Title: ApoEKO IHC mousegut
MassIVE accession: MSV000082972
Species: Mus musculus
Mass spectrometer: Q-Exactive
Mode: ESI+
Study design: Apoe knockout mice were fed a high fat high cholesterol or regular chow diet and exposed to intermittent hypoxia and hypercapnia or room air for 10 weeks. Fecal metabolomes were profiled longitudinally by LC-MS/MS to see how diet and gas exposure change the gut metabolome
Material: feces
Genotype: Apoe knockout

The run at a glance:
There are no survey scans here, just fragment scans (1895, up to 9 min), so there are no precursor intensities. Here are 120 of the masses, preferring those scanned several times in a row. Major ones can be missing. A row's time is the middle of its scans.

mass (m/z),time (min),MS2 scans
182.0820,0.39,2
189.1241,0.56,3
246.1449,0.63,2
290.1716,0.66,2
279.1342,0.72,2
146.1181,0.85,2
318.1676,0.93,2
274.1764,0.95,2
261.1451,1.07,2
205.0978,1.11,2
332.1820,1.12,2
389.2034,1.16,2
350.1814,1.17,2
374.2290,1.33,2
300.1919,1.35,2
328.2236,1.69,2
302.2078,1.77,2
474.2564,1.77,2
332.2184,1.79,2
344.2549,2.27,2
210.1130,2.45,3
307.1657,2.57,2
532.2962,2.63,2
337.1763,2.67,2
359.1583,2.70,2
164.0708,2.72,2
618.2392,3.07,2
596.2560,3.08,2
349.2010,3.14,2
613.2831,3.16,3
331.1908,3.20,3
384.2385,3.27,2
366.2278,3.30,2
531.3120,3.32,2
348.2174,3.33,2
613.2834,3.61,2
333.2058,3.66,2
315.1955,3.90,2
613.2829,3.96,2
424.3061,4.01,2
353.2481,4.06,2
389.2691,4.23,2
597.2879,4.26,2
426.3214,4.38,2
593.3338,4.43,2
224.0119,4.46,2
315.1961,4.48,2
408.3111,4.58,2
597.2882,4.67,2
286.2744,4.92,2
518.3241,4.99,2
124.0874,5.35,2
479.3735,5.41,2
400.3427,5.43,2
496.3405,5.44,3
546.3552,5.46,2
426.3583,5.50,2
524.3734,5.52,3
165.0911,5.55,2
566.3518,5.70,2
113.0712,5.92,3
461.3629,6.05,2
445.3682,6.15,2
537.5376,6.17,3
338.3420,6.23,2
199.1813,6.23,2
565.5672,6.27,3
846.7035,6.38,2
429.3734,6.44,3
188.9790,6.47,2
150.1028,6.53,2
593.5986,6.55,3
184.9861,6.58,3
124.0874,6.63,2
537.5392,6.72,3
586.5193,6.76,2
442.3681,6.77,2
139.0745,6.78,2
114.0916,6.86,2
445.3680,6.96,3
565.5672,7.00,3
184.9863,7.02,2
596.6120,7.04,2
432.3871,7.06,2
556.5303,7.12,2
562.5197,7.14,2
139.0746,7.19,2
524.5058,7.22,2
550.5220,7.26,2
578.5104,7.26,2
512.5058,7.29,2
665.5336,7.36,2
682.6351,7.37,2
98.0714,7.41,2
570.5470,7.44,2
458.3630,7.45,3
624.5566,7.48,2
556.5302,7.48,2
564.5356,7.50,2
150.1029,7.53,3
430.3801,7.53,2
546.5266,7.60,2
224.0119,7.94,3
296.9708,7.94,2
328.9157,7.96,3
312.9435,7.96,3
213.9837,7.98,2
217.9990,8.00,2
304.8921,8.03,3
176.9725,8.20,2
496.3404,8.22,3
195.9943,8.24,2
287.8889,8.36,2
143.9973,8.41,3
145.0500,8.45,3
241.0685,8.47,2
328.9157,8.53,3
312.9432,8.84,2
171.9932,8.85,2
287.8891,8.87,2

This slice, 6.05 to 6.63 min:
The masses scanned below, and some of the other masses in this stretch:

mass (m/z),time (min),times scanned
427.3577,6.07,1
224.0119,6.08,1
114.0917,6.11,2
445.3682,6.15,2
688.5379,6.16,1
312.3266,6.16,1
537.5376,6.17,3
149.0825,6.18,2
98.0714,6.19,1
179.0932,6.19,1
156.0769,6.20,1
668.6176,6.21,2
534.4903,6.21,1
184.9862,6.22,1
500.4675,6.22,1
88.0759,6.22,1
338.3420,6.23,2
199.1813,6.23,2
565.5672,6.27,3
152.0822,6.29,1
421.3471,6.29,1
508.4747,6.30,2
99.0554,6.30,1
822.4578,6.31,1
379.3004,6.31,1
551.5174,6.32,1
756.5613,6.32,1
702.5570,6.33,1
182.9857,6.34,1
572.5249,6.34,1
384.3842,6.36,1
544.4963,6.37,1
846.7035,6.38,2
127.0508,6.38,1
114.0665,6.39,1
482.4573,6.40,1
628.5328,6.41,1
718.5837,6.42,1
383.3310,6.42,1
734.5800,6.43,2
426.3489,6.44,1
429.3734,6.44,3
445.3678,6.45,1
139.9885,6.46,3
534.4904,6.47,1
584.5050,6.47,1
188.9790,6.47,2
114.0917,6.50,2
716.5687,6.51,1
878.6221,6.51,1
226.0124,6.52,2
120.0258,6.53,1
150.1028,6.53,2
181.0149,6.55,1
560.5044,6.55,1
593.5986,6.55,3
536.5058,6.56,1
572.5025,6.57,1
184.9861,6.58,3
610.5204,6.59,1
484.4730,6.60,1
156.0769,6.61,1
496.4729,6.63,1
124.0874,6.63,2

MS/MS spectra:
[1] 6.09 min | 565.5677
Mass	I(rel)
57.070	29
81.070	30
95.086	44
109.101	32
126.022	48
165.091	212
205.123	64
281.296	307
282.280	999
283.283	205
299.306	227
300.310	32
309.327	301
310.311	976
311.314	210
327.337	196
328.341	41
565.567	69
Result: [M+H]+ of C36H72N2O2; probably N-[2-(hexadecanoylamino)ethyl]octadecanamide, CCCCCCCCCCCCCCCCCC(=O)NCCNC(=O)CCCCCCCCCCCCCCC or a near isomer. (p = 0.72).
Assigned peaks:
- m/z 95.086 C7H11+
- m/z 165.091 C10H13O2+
- m/z 281.296 C18H37N2+
- m/z 282.280 C18H36NO+
- m/z 299.306 C18H39N2O+
- m/z 309.327 C20H41N2+
- m/z 310.311 C20H40NO+
- m/z 327.337 C20H43N2O+
- m/z 565.567 C36H73N2O2+ precursor

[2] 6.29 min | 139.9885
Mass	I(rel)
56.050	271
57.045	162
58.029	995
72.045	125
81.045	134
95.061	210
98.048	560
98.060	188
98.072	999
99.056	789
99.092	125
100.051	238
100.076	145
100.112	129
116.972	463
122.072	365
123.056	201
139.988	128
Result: No confident formula. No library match.

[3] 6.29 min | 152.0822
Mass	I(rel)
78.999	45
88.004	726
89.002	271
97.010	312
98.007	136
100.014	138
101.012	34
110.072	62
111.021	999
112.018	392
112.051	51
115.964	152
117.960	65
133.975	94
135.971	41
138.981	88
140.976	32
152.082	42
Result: Best ion formula, uncertain: C7H10N3O+. The call may need more than this one scan. Some main peaks are unassigned, so the spectrum may be mixed.

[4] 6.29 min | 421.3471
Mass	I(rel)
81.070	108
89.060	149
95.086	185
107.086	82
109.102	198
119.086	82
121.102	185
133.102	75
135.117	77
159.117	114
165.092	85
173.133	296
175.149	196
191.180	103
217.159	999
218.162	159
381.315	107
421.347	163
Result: The ion is C30H45O+. (p = 0.98).
Assigned peaks:
- m/z 81.070 C6H9+
- m/z 95.086 C7H11+
- m/z 107.086 C8H11+
- m/z 109.102 C8H13+
- m/z 119.086 C9H11+
- m/z 121.102 C9H13+
- m/z 133.102 C10H13+
- m/z 135.117 C10H15+
- m/z 159.117 C12H15+
- m/z 173.133 C13H17+
- m/z 175.149 C13H19+
- m/z 191.180 C14H23+
- m/z 217.159 C15H21O+
- m/z 381.315 C27H41O+
- m/z 421.347 C30H45O+ precursor

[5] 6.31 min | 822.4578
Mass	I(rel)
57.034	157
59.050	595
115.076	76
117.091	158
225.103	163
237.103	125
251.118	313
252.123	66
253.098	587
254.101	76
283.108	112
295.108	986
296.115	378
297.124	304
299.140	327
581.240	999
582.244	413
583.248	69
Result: Small ions: 117.091 C6H13O2+, 115.076 C6H11O2+, 59.050 C3H7O+, 57.034 C3H5O+. No confident formula. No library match.

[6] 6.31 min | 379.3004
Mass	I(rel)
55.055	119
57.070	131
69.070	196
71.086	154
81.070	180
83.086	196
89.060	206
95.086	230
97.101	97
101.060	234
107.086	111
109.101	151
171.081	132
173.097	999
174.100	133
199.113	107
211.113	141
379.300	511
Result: Tentative formulas, best first: C27H39O+ 0.67. If C27H39O+: fragments: 211.113 C15H15O+, 199.113 C14H15O+, 173.097 C12H13O+, 171.081 C12H11O+, 109.101 C8H13+, 107.086 C8H11+, 97.101 C7H13+, 95.086 C7H11+, 83.086 C6H11+, 81.070 C6H9+, 71.086 C5H11+, 69.070 C5H9+, 57.070 C4H9+, 55.055 C4H7+. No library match.

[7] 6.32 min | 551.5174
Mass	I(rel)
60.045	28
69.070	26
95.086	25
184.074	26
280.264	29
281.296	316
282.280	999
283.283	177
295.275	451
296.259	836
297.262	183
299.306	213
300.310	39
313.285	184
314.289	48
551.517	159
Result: Best ion formula, uncertain: C34H67N2O3+. (p = 0.59).
Assigned peaks:
- m/z 281.296 C18H37N2+
- m/z 282.280 C18H36NO+
- m/z 295.275 C18H35N2O+
- m/z 296.259 C18H34NO2+
- m/z 299.306 C18H39N2O+
- m/z 313.285 C18H37N2O2+
- m/z 551.517 C34H67N2O3+ precursor

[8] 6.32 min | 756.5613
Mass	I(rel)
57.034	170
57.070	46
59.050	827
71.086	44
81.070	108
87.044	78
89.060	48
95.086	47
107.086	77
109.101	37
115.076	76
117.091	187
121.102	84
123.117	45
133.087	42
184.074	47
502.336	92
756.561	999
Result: Probably HexCer 34:0;O4, C40H79NO10, as [M+Na]+. This ion alone may not settle the call. (p = 0.86).
Assigned peaks:
- m/z 57.034 C3H5O+
- m/z 57.070 C4H9+
- m/z 59.050 C3H7O+
- m/z 71.086 C5H11+
- m/z 81.070 C6H9+
- m/z 87.044 C4H7O2+
- m/z 95.086 C7H11+
- m/z 107.086 C8H11+
- m/z 109.101 C8H13+
- m/z 115.076 C6H11O2+
- m/z 117.091 C6H13O2+
- m/z 121.102 C9H13+
- m/z 123.117 C9H15+
- m/z 502.336 C24H49NNaO8+
- m/z 756.561 C40H79NNaO10+ precursor

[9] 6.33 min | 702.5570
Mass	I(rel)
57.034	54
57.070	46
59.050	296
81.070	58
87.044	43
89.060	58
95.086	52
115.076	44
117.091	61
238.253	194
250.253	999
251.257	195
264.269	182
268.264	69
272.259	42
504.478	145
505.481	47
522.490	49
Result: Small ions: 117.091 C6H13O2+, 95.086 C7H11+, 89.060 C4H9O2+, 81.070 C6H9+, 59.050 C3H7O+, 57.034 C3H5O+. No confident formula. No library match.

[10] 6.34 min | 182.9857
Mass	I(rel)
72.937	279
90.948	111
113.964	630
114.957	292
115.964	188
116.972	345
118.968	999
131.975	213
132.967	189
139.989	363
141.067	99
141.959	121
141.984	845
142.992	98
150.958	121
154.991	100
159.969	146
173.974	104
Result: Reads as inorganic or metal-containing ion. (p = 0.80)

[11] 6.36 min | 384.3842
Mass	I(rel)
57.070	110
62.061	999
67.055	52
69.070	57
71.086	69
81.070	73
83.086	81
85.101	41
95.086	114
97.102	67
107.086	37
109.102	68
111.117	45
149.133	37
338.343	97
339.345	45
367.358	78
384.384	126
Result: Fragments are those of a N-acylethanolamine. Mass fits NAE 22:0, C24H49NO2, as [M+H]+. Branching and the place of the chain on the backbone are not determined.
Assigned peaks:
- m/z 57.070 C4H9+
- m/z 62.061 C2H8NO+
- m/z 67.055 C5H7+
- m/z 69.070 C5H9+
- m/z 71.086 C5H11+
- m/z 81.070 C6H9+
- m/z 83.086 C6H11+
- m/z 85.101 C6H13+
- m/z 95.086 C7H11+
- m/z 97.102 C7H13+
- m/z 109.102 C8H13+
- m/z 111.117 C8H15+
- m/z 338.343 C22H44NO+
- m/z 367.358 C24H47O2+
- m/z 384.384 C24H50NO2+ precursor

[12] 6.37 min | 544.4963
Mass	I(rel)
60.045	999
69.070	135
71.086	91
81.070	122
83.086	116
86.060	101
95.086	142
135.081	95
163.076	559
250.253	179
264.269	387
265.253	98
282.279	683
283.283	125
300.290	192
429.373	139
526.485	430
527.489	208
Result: Tentatively the lipid Cer 32:0;O4 (C32H65NO5, [M+H]+). (p = 0.58).
Assigned peaks:
- m/z 60.045 C2H6NO+
- m/z 69.070 C5H9+
- m/z 71.086 C5H11+
- m/z 81.070 C6H9+
- m/z 83.086 C6H11+
- m/z 86.060 C4H8NO+
- m/z 95.086 C7H11+
- m/z 135.081 C9H11O+
- m/z 163.076 C10H11O2+
- m/z 250.253 C17H32N+
- m/z 264.269 C18H34N+
- m/z 265.253 C18H33O+
- m/z 282.279 C18H36NO+
- m/z 300.290 C18H38NO2+
- m/z 526.485 C32H64NO4+

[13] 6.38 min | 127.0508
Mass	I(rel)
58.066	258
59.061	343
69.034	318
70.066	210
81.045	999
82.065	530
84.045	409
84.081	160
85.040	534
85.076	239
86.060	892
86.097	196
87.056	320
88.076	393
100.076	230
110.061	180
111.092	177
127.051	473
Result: Likely formula C5H6N2O2 ([M+H]+, ion C5H7N2O2+).

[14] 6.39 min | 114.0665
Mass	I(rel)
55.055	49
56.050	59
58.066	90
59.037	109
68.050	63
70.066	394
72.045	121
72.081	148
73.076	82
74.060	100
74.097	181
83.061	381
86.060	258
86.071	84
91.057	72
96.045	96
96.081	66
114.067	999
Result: The ion is C4H8N3O+. May be an in-source fragment.

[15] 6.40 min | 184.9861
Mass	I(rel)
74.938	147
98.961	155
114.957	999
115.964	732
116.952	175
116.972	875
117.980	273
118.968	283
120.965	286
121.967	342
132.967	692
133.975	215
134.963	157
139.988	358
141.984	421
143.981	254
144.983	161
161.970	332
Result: Reads as inorganic or metal-containing ion. (p = 0.80)

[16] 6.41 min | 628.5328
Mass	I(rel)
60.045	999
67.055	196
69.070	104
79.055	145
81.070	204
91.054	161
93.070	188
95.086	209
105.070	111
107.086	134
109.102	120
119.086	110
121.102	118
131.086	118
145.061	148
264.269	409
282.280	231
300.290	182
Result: Probably Cer 40:6;O3, C40H69NO4, as [M+H]+. (p = 0.86).
Assigned peaks:
- m/z 60.045 C2H6NO+
- m/z 67.055 C5H7+
- m/z 69.070 C5H9+
- m/z 79.055 C6H7+
- m/z 81.070 C6H9+
- m/z 91.054 C7H7+
- m/z 93.070 C7H9+
- m/z 95.086 C7H11+
- m/z 105.070 C8H9+
- m/z 107.086 C8H11+
- m/z 109.102 C8H13+
- m/z 119.086 C9H11+
- m/z 121.102 C9H13+
- m/z 131.086 C10H11+
- m/z 264.269 C18H34N+
- m/z 282.280 C18H36NO+
- m/z 300.290 C18H38NO2+

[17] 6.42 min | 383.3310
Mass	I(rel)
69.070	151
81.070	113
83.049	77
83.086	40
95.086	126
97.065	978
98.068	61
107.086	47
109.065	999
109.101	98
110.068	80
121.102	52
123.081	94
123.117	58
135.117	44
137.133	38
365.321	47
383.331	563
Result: The ion is C27H43O+. (p = 1.00). Likely class: Steroids and steroid derivatives.
Assigned peaks:
- m/z 69.070 C5H9+
- m/z 81.070 C6H9+
- m/z 83.049 C5H7O+
- m/z 83.086 C6H11+
- m/z 95.086 C7H11+
- m/z 97.065 C6H9O+
- m/z 107.086 C8H11+
- m/z 109.065 C7H9O+
- m/z 109.101 C8H13+
- m/z 121.102 C9H13+
- m/z 123.081 C8H11O+
- m/z 123.117 C9H15+
- m/z 135.117 C10H15+
- m/z 365.321 C27H41+
- m/z 383.331 C27H43O+ precursor

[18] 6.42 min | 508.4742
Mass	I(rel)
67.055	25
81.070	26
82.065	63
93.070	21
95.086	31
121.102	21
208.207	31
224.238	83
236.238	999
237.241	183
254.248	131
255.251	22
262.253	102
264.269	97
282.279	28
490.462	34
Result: Appears at about the same time as scan 12, and the two masses fit one molecule, C32H65NO5, as [M+H]+ there and [M+H-2H2O]+ here. Going by this scan only: Tentatively the lipid Cer 32:2;O2 (C32H61NO3, [M+H]+). (p = 0.67).
Assigned peaks:
- m/z 82.065 C5H8N+
- m/z 224.238 C15H30N+
- m/z 236.238 C16H30N+
- m/z 254.248 C16H32NO+
- m/z 262.253 C18H32N+
- m/z 264.269 C18H34N+

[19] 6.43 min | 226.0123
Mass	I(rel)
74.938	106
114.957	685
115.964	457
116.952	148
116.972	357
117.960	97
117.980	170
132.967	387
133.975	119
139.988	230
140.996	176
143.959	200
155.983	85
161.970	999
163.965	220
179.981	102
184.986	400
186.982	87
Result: Reads as inorganic or metal-containing ion. (p = 0.80)

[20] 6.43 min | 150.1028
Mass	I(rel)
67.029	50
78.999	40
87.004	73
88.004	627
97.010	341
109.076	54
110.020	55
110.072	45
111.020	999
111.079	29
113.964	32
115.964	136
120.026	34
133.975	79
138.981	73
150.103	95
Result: Best ion formula, uncertain: C8H12N3+. The call may need more than this one scan. Some main peaks are unassigned, so the spectrum may be mixed.

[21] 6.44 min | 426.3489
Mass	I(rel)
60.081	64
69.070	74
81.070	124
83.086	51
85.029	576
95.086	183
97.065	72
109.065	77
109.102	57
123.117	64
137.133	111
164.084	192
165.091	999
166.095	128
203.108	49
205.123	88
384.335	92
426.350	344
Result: Small ions: 137.133 C10H17+, 123.117 C9H15+, 109.102 C8H13+, 109.065 C7H9O+, 97.065 C6H9O+, 95.086 C7H11+, 85.029 C4H5O2+, 83.086 C6H11+, 81.070 C6H9+, 69.070 C5H9+, 60.081 C3H10N+. Often a marker: 85.029 (the acylcarnitine marker); isomers are possible. No confident formula. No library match.

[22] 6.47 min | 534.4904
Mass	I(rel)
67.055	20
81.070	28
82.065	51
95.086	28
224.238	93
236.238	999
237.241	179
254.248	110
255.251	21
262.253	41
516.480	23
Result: Tentatively the lipid Cer 34:3;O2 (C34H63NO3, [M+H]+). (p = 0.69).
Assigned peaks:
- m/z 82.065 C5H8N+
- m/z 224.238 C15H30N+
- m/z 236.238 C16H30N+
- m/z 254.248 C16H32NO+
- m/z 262.253 C18H32N+

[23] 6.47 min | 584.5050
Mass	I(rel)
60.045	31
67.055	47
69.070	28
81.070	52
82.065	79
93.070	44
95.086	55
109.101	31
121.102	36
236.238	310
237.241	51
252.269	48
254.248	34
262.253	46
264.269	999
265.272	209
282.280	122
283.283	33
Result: Probably Cer 38:5;O3, C38H67NO4, as [M+H-H2O]+. (p = 0.80).
Assigned peaks:
- m/z 67.055 C5H7+
- m/z 81.070 C6H9+
- m/z 82.065 C5H8N+
- m/z 93.070 C7H9+
- m/z 95.086 C7H11+
- m/z 236.238 C16H30N+
- m/z 252.269 C17H34N+
- m/z 262.253 C18H32N+
- m/z 264.269 C18H34N+
- m/z 282.280 C18H36NO+

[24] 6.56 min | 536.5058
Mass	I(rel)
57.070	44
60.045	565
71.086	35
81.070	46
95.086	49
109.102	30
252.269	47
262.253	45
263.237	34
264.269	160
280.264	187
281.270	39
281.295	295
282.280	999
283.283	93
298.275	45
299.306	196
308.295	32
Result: The ion is C34H66NO3+. (p = 0.99).
Assigned peaks:
- m/z 57.070 C4H9+
- m/z 60.045 C2H6NO+
- m/z 81.070 C6H9+
- m/z 95.086 C7H11+
- m/z 252.269 C17H34N+
- m/z 262.253 C18H32N+
- m/z 264.269 C18H34N+
- m/z 280.264 C18H34NO+
- m/z 282.280 C18H36NO+
- m/z 298.275 C18H36NO2+

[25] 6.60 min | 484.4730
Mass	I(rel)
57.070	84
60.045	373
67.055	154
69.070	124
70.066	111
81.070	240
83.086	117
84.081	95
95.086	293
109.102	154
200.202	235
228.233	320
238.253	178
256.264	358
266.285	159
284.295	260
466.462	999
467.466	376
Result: Likely formula C30H61NO3 ([M+H]+, ion C30H62NO3+). (p = 0.96). Likely class: Sphingolipids.
Assigned peaks:
- m/z 57.070 C4H9+
- m/z 60.045 C2H6NO+
- m/z 67.055 C5H7+
- m/z 69.070 C5H9+
- m/z 70.066 C4H8N+
- m/z 81.070 C6H9+
- m/z 83.086 C6H11+
- m/z 84.081 C5H10N+
- m/z 95.086 C7H11+
- m/z 109.102 C8H13+
- m/z 200.202 C12H26NO+
- m/z 228.233 C14H30NO+
- m/z 238.253 C16H32N+
- m/z 256.264 C16H34NO+
- m/z 266.285 C18H36N+
- m/z 284.295 C18H38NO+
- m/z 466.462 C30H60NO2+

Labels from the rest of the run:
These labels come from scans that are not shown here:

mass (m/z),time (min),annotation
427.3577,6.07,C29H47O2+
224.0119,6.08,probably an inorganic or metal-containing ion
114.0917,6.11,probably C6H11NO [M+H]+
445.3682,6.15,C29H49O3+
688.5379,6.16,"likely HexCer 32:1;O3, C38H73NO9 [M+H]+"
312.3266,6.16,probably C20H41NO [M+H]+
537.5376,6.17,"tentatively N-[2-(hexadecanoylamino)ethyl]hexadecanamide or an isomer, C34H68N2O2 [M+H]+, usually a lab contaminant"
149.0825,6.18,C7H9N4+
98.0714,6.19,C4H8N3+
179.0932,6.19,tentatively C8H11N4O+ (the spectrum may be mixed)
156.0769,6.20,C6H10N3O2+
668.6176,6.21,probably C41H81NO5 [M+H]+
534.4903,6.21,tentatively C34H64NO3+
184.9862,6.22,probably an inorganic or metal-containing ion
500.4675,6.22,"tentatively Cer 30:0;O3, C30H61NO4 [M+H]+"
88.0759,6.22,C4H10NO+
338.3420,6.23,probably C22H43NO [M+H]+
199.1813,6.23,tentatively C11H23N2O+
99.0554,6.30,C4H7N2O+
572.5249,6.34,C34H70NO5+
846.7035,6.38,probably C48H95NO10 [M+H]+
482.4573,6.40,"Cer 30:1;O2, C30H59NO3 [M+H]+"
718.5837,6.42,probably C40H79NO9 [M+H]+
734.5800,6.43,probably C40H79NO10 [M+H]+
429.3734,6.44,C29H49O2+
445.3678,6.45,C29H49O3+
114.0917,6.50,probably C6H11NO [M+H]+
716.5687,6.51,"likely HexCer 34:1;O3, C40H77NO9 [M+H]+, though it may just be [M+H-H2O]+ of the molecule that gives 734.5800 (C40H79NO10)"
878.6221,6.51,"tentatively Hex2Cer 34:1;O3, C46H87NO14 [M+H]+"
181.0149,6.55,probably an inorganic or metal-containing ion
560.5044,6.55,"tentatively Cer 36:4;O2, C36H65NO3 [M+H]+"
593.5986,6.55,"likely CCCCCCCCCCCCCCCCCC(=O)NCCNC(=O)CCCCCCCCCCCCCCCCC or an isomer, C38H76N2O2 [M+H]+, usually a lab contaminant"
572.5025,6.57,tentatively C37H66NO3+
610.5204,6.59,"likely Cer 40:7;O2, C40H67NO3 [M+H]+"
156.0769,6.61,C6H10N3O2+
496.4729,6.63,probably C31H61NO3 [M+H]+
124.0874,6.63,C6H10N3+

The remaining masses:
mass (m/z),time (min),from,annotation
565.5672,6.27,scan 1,"likely N-[2-(hexadecanoylamino)ethyl]octadecanamide or an isomer, C36H72N2O2 [M+H]+, usually a lab contaminant"
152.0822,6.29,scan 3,tentatively C7H10N3O+ (the spectrum may be mixed)
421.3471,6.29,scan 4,C30H45O+
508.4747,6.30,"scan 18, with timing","tentatively Cer 32:2;O2, C32H61NO3 [M+H]+, though it may just be [M+H-2H2O]+ of the molecule that gives 544.4963 (tentatively Cer 32:0;O4)"
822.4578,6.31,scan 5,unlabelled
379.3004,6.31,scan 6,unlabelled
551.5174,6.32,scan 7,tentatively C34H67N2O3+
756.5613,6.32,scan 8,"likely HexCer 34:0;O4, C40H79NO10 [M+Na]+"
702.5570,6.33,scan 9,unlabelled
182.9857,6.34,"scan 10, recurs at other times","probably an inorganic or metal-containing ion (perhaps background, or a peak's tail)"
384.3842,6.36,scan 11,"NAE 22:0, C24H49NO2 [M+H]+"
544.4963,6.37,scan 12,"tentatively Cer 32:0;O4, C32H65NO5 [M+H]+"
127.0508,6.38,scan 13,probably C5H6N2O2 [M+H]+
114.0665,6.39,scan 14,probably C4H8N3O+
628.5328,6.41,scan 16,"likely Cer 40:6;O3, C40H69NO4 [M+H]+"
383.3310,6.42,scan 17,C27H43O+
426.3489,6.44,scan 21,unlabelled
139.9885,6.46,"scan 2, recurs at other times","unlabelled (perhaps background, or a peak's tail)"
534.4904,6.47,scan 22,"tentatively Cer 34:3;O2, C34H63NO3 [M+H]+"
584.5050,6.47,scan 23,"likely Cer 38:5;O3, C38H67NO4 [M+H-H2O]+"
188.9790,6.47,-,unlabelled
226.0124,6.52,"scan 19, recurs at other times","probably an inorganic or metal-containing ion (perhaps background, or a peak's tail)"
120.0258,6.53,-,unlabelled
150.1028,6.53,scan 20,tentatively C8H12N3+ (the spectrum may be mixed)
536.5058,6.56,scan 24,C34H66NO3+
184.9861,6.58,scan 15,probably an inorganic or metal-containing ion
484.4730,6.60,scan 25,probably C30H61NO3 [M+H]+